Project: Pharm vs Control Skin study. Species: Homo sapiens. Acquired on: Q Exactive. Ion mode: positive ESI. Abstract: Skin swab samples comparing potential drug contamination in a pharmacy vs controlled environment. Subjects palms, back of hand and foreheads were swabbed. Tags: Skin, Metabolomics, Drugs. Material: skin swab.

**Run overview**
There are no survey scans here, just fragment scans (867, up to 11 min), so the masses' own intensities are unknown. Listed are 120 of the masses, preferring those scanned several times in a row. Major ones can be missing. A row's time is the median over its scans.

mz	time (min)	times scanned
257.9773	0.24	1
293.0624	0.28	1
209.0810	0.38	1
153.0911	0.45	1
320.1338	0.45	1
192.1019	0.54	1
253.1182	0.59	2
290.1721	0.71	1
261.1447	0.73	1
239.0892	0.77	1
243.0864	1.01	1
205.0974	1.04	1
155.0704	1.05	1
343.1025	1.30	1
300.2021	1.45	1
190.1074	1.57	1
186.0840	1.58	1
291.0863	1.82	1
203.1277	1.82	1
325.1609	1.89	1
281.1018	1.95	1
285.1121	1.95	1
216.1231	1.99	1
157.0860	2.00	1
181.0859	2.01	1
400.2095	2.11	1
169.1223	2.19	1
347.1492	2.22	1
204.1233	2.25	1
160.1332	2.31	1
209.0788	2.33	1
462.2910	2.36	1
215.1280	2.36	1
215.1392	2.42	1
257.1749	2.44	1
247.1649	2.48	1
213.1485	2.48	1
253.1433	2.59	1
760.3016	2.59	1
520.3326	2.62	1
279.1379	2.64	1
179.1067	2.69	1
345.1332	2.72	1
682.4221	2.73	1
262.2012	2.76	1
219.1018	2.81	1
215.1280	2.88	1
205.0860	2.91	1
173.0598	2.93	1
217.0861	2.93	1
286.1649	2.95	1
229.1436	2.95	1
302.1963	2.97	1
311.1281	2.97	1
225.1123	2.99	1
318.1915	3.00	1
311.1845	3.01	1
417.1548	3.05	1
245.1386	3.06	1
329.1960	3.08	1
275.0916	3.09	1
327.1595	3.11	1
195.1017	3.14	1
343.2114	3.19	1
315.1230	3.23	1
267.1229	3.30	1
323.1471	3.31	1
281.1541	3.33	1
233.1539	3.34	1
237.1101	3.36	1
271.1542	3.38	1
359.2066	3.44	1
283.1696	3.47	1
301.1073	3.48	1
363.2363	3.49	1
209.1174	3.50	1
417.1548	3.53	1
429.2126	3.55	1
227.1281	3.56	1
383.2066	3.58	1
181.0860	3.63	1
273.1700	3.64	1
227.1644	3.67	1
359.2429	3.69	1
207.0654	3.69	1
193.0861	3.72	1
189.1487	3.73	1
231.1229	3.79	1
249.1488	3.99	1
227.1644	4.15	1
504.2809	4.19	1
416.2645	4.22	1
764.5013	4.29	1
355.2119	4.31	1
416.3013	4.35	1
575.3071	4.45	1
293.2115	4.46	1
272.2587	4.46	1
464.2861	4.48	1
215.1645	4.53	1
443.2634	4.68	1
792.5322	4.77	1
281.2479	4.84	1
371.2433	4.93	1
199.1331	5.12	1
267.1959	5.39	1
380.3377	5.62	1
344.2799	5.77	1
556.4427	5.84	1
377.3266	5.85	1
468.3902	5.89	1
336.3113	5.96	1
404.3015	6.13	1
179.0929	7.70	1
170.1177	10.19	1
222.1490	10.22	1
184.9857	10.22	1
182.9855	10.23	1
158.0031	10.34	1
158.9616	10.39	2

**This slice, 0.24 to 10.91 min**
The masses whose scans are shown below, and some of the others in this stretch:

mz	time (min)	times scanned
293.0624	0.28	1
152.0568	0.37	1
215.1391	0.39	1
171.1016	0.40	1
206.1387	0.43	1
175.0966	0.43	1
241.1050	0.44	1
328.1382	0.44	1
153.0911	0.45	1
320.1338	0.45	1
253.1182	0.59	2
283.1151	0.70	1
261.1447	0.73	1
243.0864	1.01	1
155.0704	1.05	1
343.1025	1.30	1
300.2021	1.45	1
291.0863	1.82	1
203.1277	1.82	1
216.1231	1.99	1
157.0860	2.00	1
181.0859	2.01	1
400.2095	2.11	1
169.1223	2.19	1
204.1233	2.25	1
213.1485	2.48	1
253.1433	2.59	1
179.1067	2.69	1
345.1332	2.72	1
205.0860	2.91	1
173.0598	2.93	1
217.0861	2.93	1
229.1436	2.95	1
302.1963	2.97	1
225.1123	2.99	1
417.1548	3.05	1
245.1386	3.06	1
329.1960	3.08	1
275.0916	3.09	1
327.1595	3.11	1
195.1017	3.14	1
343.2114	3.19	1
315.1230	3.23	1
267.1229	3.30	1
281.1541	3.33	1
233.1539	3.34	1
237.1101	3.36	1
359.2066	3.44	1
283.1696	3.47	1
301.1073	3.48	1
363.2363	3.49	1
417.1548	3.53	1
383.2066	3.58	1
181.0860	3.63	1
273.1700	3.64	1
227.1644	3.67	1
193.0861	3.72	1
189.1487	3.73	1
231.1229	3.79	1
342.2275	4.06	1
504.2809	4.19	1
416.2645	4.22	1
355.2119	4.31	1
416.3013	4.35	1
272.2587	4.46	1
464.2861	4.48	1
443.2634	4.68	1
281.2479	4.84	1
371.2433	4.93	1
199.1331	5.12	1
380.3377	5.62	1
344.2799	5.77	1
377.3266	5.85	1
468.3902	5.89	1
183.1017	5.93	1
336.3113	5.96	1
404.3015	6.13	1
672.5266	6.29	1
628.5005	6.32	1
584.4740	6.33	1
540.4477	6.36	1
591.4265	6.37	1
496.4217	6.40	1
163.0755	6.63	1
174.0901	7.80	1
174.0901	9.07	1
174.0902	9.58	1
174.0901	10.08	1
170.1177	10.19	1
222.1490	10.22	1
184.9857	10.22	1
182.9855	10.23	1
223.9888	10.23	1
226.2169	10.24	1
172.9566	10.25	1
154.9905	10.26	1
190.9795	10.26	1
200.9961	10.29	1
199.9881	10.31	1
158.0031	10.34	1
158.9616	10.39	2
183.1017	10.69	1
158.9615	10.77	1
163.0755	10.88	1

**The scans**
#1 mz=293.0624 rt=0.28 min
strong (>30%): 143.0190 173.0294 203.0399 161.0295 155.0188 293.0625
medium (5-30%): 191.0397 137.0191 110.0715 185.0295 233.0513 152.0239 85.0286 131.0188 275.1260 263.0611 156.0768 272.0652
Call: Small ions: 85.0286 C4H5O2+. Candidate ion formulas, none certain: C6H15N4NaO6P+, score 0.09.

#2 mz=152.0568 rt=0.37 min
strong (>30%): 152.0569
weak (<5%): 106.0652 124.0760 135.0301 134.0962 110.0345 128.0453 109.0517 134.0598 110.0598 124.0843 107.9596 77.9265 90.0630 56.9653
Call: Composition C5H6N5O+; not identified further.

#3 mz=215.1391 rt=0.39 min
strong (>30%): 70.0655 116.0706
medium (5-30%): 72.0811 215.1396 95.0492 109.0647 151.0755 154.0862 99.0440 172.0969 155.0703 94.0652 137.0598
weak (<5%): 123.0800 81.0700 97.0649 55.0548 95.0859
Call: C10H19N2O3+; most likely C10H18N2O3 as [M+H]+. No structure assigned. (p = 0.95). Class: Carboxylic acids and derivatives.
Assigned peaks:
  m/z 70.0655 C4H8N+ (loss of C6H11NO3)
  m/z 72.0811 C4H10N+ (loss of C6H9NO3)
  m/z 81.0700 C6H9+ (loss of C4H10N2O3)
  m/z 94.0652 C6H8N+ (loss of C4H11NO3)
  m/z 95.0492 C6H7O+ (loss of C4H12N2O2)
  m/z 99.0440 C5H7O2+ (loss of C5H12N2O)
  m/z 109.0647 C7H9O+ (loss of C3H10N2O2)
  m/z 116.0706 C5H10NO2+ (loss of C5H9NO)
  m/z 137.0598 C8H9O2+
  m/z 151.0755 C9H11O2+
  m/z 154.0862 C8H12NO2+ (loss of C2H7NO)
  m/z 155.0703 C8H11O3+ (loss of C2H8N2)
  m/z 172.0969 C8H14NO3+ (loss of C2H5N)
  m/z 215.1396 C10H19N2O3+ (precursor)
Possible structures for C10H18N2O3 [M+H]+ (probability):
  H-Pro-Val-OH, CC(C)C(NC(=O)C1CCCN1)C(=O)O: 0.11
  not listed: 0.89

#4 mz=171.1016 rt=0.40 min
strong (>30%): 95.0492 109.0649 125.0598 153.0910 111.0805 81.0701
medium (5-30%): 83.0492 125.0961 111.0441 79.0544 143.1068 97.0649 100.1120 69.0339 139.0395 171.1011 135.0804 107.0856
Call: C9H15O3+; most likely C9H14O3 as [M+H]+. No structure assigned. (p = 0.85).
Assigned peaks:
  m/z 69.0339 C4H5O+ (loss of C5H10O2)
  m/z 79.0544 C6H7+ (loss of C3H8O3)
  m/z 81.0701 C6H9+ (loss of C3H6O3)
  m/z 83.0492 C5H7O+ (loss of C4H8O2)
  m/z 95.0492 C6H7O+ (loss of C3H8O2)
  m/z 97.0649 C6H9O+ (loss of C3H6O2)
  m/z 107.0856 C8H11+ (loss of CH2O2 + H2O)
  m/z 109.0649 C7H9O+ (loss of C2H6O2)
  m/z 111.0441 C6H7O2+ (loss of C3H8O)
  m/z 111.0805 C7H11O+ (loss of C2H4O2)
  m/z 125.0598 C7H9O2+ (loss of C2H6O)
  m/z 125.0961 C8H13O+ (loss of CH2O2)
  m/z 135.0804 C9H11O+ (loss of 2 H2O)
  m/z 143.1068 C8H15O2+ (loss of CO)
  m/z 153.0910 C9H13O2+ (loss of H2O)
  m/z 171.1011 C9H15O3+ (precursor)

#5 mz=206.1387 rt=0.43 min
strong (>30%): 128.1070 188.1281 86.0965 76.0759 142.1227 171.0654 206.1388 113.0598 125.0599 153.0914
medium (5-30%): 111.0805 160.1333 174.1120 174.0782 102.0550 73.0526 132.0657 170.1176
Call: Likely Dexpanthenol, CC(C)(CO)C(O)C(=O)NCCCO or a close isomer (C9H19NO4, [M+H]+). (p = 0.78).
Assigned peaks:
  m/z 76.0759 C3H10NO+ (loss of C6H10O3)
  m/z 86.0965 C5H12N+ (loss of C4H8O4)
  m/z 102.0550 C4H8NO2+ (loss of C5H12O2)
  m/z 111.0805 C7H11O+
  m/z 113.0598 C6H9O2+
  m/z 125.0599 C7H9O2+
  m/z 128.1070 C7H14NO+ (loss of C2H6O3)
  m/z 132.0657 C5H10NO3+ (loss of C4H10O)
  m/z 142.1227 C8H16NO+ (loss of CH2O2 + H2O)
  m/z 153.0914 C9H13O2+ (loss of 2 H2O + NH3)
  m/z 160.1333 C8H18NO2+ (loss of CH2O2)
  m/z 170.1176 C9H16NO2+ (loss of 2 H2O)
  m/z 174.1120 C8H16NO3+ (loss of CH4O)
  m/z 188.1281 C9H18NO3+ (loss of H2O)
  m/z 206.1388 C9H20NO4+ (precursor)
Possible structures for C9H19NO4 [M+H]+ (probability):
  Dexpanthenol, CC(C)(CO)C(O)C(=O)NCCCO: 0.49
  2,4-dihydroxy-2-(3-hydroxypropylamino)-3,3-dimethylbutanal, CC(C)(CO)C(O)(C=O)NCCCO: 0.04
  not listed: 0.47

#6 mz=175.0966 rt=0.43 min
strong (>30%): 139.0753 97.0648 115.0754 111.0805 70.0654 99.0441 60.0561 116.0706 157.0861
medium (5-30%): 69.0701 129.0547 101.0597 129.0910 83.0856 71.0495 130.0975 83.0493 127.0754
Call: Precursor loses H2O to 157.0861, 2 H2O to 139.0753, C2H4O2 to 115.0754, CH2O2 + H2O to 111.0805. Small ions: 157.0861 C8H13O3+, 130.0975 C5H12N3O+, 129.0910 C7H13O2+, 129.0547 C6H9O3+, 127.0754 C7H11O2+, 116.0706 C5H10NO2+, 115.0754 C6H11O2+, 111.0805 C7H11O+, 101.0597 C5H9O2+, 99.0441 C5H7O2+, 97.0648 C6H9O+, 83.0856 C6H11+, 83.0493 C5H7O+, 71.0495 C4H7O+, 70.0654 C4H8N+, 69.0701 C5H9+. Often a marker: 70.0654 (proline immonium); isomers are possible.

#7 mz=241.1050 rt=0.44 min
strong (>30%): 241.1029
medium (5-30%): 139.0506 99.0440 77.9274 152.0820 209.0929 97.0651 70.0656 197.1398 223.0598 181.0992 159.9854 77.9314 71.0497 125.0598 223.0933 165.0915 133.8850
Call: Small ions: 152.0820 C7H10N3O+, 99.0440 C5H7O2+, 97.0651 C6H9O+, 71.0497 C4H7O+, 70.0656 C4H8N+. Often a marker: 70.0656 (proline immonium); isomers are possible.

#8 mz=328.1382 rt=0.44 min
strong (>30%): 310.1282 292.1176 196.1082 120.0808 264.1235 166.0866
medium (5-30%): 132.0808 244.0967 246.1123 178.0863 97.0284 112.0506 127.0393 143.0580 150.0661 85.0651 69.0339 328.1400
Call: Tentative composition C15H22NO7+. (p = 0.79).
Assigned peaks:
  m/z 69.0339 C4H5O+
  m/z 85.0651 C5H9O+
  m/z 97.0284 C5H5O2+
  m/z 120.0808 C8H10N+
  m/z 127.0393 C6H7O3+
  m/z 132.0808 C9H10N+ (loss of C6H12O7)
  m/z 166.0866 C9H12NO2+ (loss of C6H10O5)
  m/z 178.0863 C10H12NO2+ (loss of C5H10O5)
  m/z 244.0967 C14H14NO3+
  m/z 246.1123 C14H16NO3+
  m/z 264.1235 C14H18NO4+ (loss of CH2O2 + H2O)
  m/z 292.1176 C15H18NO5+ (loss of 2 H2O)
  m/z 310.1282 C15H20NO6+ (loss of H2O)
  m/z 328.1400 C15H22NO7+ (precursor)
Possible structures for C15H21NO7 [M+H]+ (probability):
  O=CC(NC(Cc1ccccc1)C(=O)O)C(O)C(O)C(O)CO: 0.13
  not listed: 0.87

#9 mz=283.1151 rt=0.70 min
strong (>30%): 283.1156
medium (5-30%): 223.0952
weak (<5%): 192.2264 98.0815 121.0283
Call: Composition C12H20NaO6+; not identified further. (p = 0.95).
Assigned peaks:
  m/z 121.0283 C7H5O2+
  m/z 223.0952 C10H16NaO4+ (loss of C2H4O2)
  m/z 283.1156 C12H20NaO6+ (precursor)

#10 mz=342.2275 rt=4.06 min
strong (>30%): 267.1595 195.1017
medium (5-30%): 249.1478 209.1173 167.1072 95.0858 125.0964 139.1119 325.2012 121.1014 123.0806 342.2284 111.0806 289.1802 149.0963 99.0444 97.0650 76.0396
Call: Composition C18H32NO5+; not identified further. (p = 0.99).
Assigned peaks:
  m/z 95.0858 C7H11+
  m/z 97.0650 C6H9O+
  m/z 99.0444 C5H7O2+
  m/z 111.0806 C7H11O+
  m/z 121.1014 C9H13+
  m/z 125.0964 C8H13O+
  m/z 139.1119 C9H15O+
  m/z 149.0963 C10H13O+ (loss of C8H19NO4)
  m/z 167.1072 C10H15O2+ (loss of C8H17NO3)
  m/z 195.1017 C11H15O3+ (loss of C7H17NO2)
  m/z 209.1173 C12H17O3+ (loss of C6H15NO2)
  m/z 249.1478 C15H21O3+
  m/z 267.1595 C15H23O4+ (loss of C3H9NO)
  m/z 289.1802 C18H25O3+ (loss of 2 H2O + NH3)
  m/z 325.2012 C18H29O5+ (loss of NH3)
  m/z 342.2284 C18H32NO5+ (precursor)

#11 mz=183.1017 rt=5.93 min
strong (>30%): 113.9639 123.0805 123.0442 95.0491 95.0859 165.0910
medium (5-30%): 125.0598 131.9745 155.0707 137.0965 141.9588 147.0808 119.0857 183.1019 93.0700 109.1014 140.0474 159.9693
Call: C10H15O3+; most likely C10H14O3 as [M+H]+. No structure assigned. (p = 0.80).
Assigned peaks:
  m/z 93.0700 C7H9+ (loss of C3H6O3)
  m/z 95.0491 C6H7O+ (loss of C4H8O2)
  m/z 95.0859 C7H11+ (loss of C3H4O3)
  m/z 109.1014 C8H13+ (loss of C2H2O3)
  m/z 119.0857 C9H11+ (loss of CH2O2 + H2O)
  m/z 123.0442 C7H7O2+ (loss of C3H8O)
  m/z 125.0598 C7H9O2+ (loss of C3H6O)
  m/z 137.0965 C9H13O+ (loss of CH2O2)
  m/z 140.0474 C7H8O3+•
  m/z 147.0808 C10H11O+ (loss of 2 H2O)
  m/z 155.0707 C8H11O3+ (loss of C2H4)
  m/z 165.0910 C10H13O2+ (loss of H2O)
  m/z 183.1019 C10H15O3+ (precursor)

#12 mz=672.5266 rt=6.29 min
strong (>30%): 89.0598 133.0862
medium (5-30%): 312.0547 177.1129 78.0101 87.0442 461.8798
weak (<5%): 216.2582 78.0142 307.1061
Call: C34H74NO11+; most likely C34H70O11 as [M+NH4]+. No structure assigned. (p = 0.88). Class: Organooxygen compounds.
Assigned peaks:
  m/z 87.0442 C4H7O2+
  m/z 89.0598 C4H9O2+
  m/z 133.0862 C6H13O3+
  m/z 177.1129 C8H17O4+
Possible structures for C34H70O11 [M+NH4]+ (probability):
  CCCCCCCCCCCCCCOCCOCCOCCOCCOCCOCCOCCOCCOCCOCCO: 0.28
  CCCCCCCCCCCCC(C)OCCOCCOCCOCCOCCOCCOCCOCCOCCOCCO (in silico): 0.05
  not listed: 0.67

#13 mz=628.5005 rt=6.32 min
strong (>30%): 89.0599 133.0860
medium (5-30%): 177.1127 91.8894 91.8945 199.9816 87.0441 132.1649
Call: Tentatively CCCCCCCCCCCCCCOCCOCCOCCOCCOCCOCCOCCOCCOCCO or a related isomer (C32H66O10, [M+NH4]+). (p = 0.65). Class: Organooxygen compounds.
Assigned peaks:
  m/z 87.0441 C4H7O2+
  m/z 89.0599 C4H9O2+
  m/z 133.0860 C6H13O3+
  m/z 177.1127 C8H17O4+

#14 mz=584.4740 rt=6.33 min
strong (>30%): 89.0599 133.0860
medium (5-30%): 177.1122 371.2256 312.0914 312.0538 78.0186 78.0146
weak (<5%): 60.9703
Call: Tentatively CCCCCCCCCCCCCCOCCOCCOCCOCCOCCOCCOCCOCCO or a related isomer (C30H62O9, [M+NH4]+). (p = 0.59). Class: Organooxygen compounds.
Assigned peaks:
  m/z 89.0599 C4H9O2+
  m/z 133.0860 C6H13O3+
  m/z 177.1122 C8H17O4+

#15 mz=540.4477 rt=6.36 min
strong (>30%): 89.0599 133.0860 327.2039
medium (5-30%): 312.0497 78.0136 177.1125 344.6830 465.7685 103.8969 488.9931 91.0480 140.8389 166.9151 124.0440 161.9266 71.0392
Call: Tentatively CCCCCCCCCCCCCCOCCOCCOCCOCCOCCOCCOCCO or a related isomer (C28H58O8, [M+NH4]+). (p = 0.57) Class: Organooxygen compounds. This scan alone may not settle the call.

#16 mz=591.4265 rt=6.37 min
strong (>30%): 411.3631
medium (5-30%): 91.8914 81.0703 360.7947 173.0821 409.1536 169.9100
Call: Tentative composition C35H59O7+. (p = 0.81).
Assigned peaks:
  m/z 81.0703 C6H9+
  m/z 411.3631 C29H47O+ (loss of C6H12O6)

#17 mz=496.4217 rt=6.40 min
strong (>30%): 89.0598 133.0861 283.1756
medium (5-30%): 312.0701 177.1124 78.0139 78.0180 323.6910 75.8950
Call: C26H58NO7+; most likely C26H54O7 as [M+NH4]+. No structure assigned. (p = 0.89).
Assigned peaks:
  m/z 283.1756 C12H27O7+

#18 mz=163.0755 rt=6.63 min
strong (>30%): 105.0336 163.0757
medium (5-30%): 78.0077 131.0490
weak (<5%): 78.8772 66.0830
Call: C10H11O2+; most likely C10H10O2 as [M+H]+. No structure assigned. (p = 0.89).
Assigned peaks:
  m/z 105.0336 C7H5O+ (loss of C3H6O)
  m/z 131.0490 C9H7O+ (loss of CH4O)
  m/z 163.0757 C10H11O2+ (precursor)
Possible structures for C10H10O2 [M+H]+ (probability):
  [6-(2-methoxyethenyl)cyclohexa-2,4-dien-1-ylidene]methanone, COC=CC1C=CC=CC1=C=O: 0.40
  1-(7-methoxycyclohepta-1,3,4,6-tetraen-1-yl)ethanone, COC1=CC=C=CC=C1C(C)=O: 0.16
  Allyl benzoate, C=CCOC(=O)c1ccccc1: 0.11
  not listed: 0.33

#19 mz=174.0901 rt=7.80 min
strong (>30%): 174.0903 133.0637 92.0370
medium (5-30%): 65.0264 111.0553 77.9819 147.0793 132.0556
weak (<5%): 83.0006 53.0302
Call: Precursor loses HCN to 147.0793. Small ions: 132.0556 C7H6N3+.

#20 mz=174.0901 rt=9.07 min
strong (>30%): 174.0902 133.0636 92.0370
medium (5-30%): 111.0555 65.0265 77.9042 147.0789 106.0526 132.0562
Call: Precursor loses HCN to 147.0789. Small ions: 132.0562 C7H6N3+.

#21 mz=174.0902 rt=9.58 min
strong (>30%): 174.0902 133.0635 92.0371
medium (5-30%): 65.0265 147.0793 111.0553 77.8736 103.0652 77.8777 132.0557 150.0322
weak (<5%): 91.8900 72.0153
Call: Precursor loses HCN to 147.0793. Small ions: 132.0557 C7H6N3+.

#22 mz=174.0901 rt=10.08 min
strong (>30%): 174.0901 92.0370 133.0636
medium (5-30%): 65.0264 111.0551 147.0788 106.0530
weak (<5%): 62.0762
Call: Precursor loses HCN to 147.0788.

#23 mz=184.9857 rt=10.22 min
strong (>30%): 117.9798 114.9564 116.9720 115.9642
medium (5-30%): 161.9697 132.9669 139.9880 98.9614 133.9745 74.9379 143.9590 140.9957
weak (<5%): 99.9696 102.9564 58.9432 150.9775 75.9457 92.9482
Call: Reads as inorganic or metal-containing ion. (p = 0.80)

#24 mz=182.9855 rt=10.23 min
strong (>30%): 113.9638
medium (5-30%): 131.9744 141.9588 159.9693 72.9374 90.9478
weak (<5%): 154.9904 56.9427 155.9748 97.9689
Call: Reads as inorganic or metal-containing ion. (p = 0.80)

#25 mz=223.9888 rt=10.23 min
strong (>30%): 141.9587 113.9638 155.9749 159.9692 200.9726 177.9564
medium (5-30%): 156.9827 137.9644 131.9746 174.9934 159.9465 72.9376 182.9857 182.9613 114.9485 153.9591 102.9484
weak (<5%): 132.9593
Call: Reads as inorganic or metal-containing ion. (p = 0.80)

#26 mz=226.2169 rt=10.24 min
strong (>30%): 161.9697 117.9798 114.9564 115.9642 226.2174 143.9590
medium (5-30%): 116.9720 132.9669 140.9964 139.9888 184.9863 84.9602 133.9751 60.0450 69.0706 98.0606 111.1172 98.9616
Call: Tentative composition C14H28NO+. This spectrum alone may not be enough to confirm it. Some main peaks are unassigned, so the spectrum may be mixed.

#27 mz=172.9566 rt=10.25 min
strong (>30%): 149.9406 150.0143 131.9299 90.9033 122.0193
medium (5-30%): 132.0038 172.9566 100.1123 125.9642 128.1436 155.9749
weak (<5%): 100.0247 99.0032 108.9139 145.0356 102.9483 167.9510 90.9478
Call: Likely iron adduct ion: FeC4H6N2Cl+. (p = 0.97)

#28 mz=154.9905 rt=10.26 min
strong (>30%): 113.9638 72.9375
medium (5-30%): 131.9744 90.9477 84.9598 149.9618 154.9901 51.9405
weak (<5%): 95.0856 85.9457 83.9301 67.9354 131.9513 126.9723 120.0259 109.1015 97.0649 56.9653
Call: Reads as inorganic or metal-containing ion. (p = 0.80)

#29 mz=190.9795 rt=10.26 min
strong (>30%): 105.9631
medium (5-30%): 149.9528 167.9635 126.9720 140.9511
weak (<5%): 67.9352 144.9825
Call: Reads as inorganic or metal-containing ion. (p = 0.80)

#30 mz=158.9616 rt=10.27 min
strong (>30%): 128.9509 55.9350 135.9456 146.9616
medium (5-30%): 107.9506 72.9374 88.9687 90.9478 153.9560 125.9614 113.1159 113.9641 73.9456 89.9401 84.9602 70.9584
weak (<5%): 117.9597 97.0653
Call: Reads as salt cluster ion. (p = 0.80)

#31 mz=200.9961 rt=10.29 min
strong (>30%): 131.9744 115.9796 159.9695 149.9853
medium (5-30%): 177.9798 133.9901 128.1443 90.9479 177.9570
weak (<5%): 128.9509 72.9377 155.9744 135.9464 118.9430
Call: Reads as inorganic or metal-containing ion. (p = 0.80)

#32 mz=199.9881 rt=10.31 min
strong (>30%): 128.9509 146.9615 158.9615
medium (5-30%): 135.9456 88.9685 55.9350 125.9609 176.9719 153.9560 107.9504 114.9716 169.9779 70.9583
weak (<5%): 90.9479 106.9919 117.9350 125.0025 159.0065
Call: Reads as inorganic or metal-containing ion. (p = 0.80)

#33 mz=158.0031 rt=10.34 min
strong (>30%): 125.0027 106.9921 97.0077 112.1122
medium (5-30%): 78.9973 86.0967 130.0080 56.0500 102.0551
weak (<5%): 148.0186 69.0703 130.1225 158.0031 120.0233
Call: Not annotated.

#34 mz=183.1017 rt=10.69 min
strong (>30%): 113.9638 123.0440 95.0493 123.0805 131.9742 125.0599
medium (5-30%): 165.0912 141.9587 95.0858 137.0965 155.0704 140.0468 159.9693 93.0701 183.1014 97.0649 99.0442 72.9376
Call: C10H15O3+; most likely C10H14O3 as [M+H]+. No structure assigned. (p = 0.81).
Assigned peaks:
  m/z 93.0701 C7H9+ (loss of C3H6O3)
  m/z 95.0493 C6H7O+ (loss of C4H8O2)
  m/z 95.0858 C7H11+ (loss of C3H4O3)
  m/z 97.0649 C6H9O+ (loss of C4H6O2)
  m/z 99.0442 C5H7O2+ (loss of C5H8O)
  m/z 123.0440 C7H7O2+ (loss of C3H8O)
  m/z 125.0599 C7H9O2+ (loss of C3H6O)
  m/z 137.0965 C9H13O+ (loss of CH2O2)
  m/z 140.0468 C7H8O3+•
  m/z 155.0704 C8H11O3+ (loss of C2H4)
  m/z 165.0912 C10H13O2+ (loss of H2O)
  m/z 183.1014 C10H15O3+ (precursor)

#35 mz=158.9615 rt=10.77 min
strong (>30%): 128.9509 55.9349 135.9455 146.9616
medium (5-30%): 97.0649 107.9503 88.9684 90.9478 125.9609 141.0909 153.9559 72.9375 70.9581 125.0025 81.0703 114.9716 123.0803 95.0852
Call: Reads as salt cluster ion. (p = 0.80)

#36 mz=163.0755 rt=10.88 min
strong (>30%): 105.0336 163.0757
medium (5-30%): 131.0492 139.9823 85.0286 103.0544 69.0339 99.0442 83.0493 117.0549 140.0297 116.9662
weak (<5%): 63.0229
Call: C10H11O2+; most likely C10H10O2 as [M+H]+. No structure assigned. (p = 0.89).
Assigned peaks:
  m/z 63.0229 C5H3+ (loss of C5H8O2)
  m/z 69.0339 C4H5O+ (loss of C6H6O)
  m/z 83.0493 C5H7O+ (loss of C5H4O)
  m/z 85.0286 C4H5O2+ (loss of C6H6)
  m/z 99.0442 C5H7O2+ (loss of C5H4)
  m/z 103.0544 C8H7+ (loss of C2H4O2)
  m/z 105.0336 C7H5O+ (loss of C3H6O)
  m/z 131.0492 C9H7O+ (loss of CH4O)
  m/z 163.0757 C10H11O2+ (precursor)
Possible structures for C10H10O2 [M+H]+ (probability):
  Benzoylacetone, CC(=O)CC(=O)c1ccccc1: 0.62
  not listed: 0.38

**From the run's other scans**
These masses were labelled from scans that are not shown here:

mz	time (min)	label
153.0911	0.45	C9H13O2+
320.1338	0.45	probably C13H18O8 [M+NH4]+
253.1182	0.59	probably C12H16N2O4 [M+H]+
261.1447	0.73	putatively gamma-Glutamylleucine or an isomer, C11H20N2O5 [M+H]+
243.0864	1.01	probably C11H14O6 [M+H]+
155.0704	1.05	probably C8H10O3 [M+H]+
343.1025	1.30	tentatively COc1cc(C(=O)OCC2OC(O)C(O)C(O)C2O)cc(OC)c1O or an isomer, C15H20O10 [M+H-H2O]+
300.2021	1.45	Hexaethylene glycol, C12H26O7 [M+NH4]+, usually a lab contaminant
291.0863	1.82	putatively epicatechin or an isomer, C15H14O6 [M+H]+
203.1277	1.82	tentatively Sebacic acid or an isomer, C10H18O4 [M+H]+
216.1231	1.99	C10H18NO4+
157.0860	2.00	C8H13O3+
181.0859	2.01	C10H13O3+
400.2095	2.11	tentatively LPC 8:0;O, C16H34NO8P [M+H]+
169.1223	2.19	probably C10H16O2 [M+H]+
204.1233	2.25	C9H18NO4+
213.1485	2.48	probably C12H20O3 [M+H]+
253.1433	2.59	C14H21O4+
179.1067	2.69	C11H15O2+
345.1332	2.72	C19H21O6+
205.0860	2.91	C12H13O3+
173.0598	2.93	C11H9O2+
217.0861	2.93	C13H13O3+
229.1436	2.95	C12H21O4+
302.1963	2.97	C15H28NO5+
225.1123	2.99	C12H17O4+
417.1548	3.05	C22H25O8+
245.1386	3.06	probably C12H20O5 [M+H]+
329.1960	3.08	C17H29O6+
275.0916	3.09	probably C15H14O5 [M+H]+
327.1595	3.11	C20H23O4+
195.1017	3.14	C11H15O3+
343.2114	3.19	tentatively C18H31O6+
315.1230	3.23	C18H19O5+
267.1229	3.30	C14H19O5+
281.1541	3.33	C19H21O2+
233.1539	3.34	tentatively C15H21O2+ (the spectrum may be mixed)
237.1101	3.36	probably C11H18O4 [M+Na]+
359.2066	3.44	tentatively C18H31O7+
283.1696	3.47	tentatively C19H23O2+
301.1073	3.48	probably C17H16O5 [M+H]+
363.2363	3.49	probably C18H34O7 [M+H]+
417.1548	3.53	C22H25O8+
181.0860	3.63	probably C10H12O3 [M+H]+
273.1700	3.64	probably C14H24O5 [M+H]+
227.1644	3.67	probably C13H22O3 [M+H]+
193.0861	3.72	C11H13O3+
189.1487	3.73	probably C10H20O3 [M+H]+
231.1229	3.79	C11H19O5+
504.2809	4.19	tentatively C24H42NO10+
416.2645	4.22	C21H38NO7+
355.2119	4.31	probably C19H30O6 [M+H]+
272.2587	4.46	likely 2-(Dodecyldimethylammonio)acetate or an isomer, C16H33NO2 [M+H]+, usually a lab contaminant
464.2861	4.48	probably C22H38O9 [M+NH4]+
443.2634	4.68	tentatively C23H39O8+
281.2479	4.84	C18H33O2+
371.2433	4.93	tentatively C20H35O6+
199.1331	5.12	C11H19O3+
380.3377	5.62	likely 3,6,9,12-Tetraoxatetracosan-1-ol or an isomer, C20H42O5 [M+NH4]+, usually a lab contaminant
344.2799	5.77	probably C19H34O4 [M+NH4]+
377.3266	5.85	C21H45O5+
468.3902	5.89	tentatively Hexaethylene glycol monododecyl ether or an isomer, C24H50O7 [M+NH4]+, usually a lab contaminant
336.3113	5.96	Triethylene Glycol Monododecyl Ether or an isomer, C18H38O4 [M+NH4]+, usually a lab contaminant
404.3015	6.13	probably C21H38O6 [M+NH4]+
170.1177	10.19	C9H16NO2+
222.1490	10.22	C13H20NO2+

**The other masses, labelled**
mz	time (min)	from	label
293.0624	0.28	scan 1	unknown
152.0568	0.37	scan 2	probably C5H6N5O+
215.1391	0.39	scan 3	probably C10H18N2O3 [M+H]+
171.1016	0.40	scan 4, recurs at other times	probably C9H14O3 [M+H]+ (perhaps background, or a peak's tail)
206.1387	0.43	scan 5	likely Dexpanthenol or an isomer, C9H19NO4 [M+H]+
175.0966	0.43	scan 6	unknown
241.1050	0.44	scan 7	unknown
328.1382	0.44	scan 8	tentatively C15H22NO7+
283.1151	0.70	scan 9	C12H20NaO6+
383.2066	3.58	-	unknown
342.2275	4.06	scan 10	C18H32NO5+
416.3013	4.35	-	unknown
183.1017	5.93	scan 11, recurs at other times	probably C10H14O3 [M+H]+ (perhaps background, or a peak's tail)
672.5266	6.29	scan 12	probably C34H70O11 [M+NH4]+, in a PEG-type series, so probably a contaminant
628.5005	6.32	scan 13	tentatively CCCCCCCCCCCCCCOCCOCCOCCOCCOCCOCCOCCOCCOCCO or an isomer, C32H66O10 [M+NH4]+, usually a lab contaminant
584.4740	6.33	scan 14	tentatively CCCCCCCCCCCCCCOCCOCCOCCOCCOCCOCCOCCOCCO or an isomer, C30H62O9 [M+NH4]+, usually a lab contaminant
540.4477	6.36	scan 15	tentatively CCCCCCCCCCCCCCOCCOCCOCCOCCOCCOCCOCCO or an isomer, C28H58O8 [M+NH4]+, usually a lab contaminant
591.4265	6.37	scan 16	tentatively C35H59O7+
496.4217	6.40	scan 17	probably C26H54O7 [M+NH4]+, in a PEG-type series, so probably a contaminant
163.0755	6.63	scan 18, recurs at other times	probably C10H10O2 [M+H]+ (perhaps background, or a peak's tail)
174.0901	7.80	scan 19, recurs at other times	unknown (perhaps background, or a peak's tail)
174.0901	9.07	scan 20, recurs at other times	unknown (perhaps background, or a peak's tail)
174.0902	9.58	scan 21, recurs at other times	unknown (perhaps background, or a peak's tail)
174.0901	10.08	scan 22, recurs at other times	unknown (perhaps background, or a peak's tail)
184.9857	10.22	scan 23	probably an inorganic or metal-containing ion
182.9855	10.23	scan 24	probably an inorganic or metal-containing ion
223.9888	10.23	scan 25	probably an inorganic or metal-containing ion
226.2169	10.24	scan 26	tentatively C14H28NO+ (the spectrum may be mixed)
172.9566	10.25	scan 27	probably an iron adduct ion
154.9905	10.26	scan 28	probably an inorganic or metal-containing ion
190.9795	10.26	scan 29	probably an inorganic or metal-containing ion
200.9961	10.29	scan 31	probably an inorganic or metal-containing ion
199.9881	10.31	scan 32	probably an inorganic or metal-containing ion
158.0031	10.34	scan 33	unknown
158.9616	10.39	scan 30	probably a salt cluster ion
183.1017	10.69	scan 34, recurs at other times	probably C10H14O3 [M+H]+ (perhaps background, or a peak's tail)
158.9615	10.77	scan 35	probably a salt cluster ion
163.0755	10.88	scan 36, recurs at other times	probably C10H10O2 [M+H]+ (perhaps background, or a peak's tail)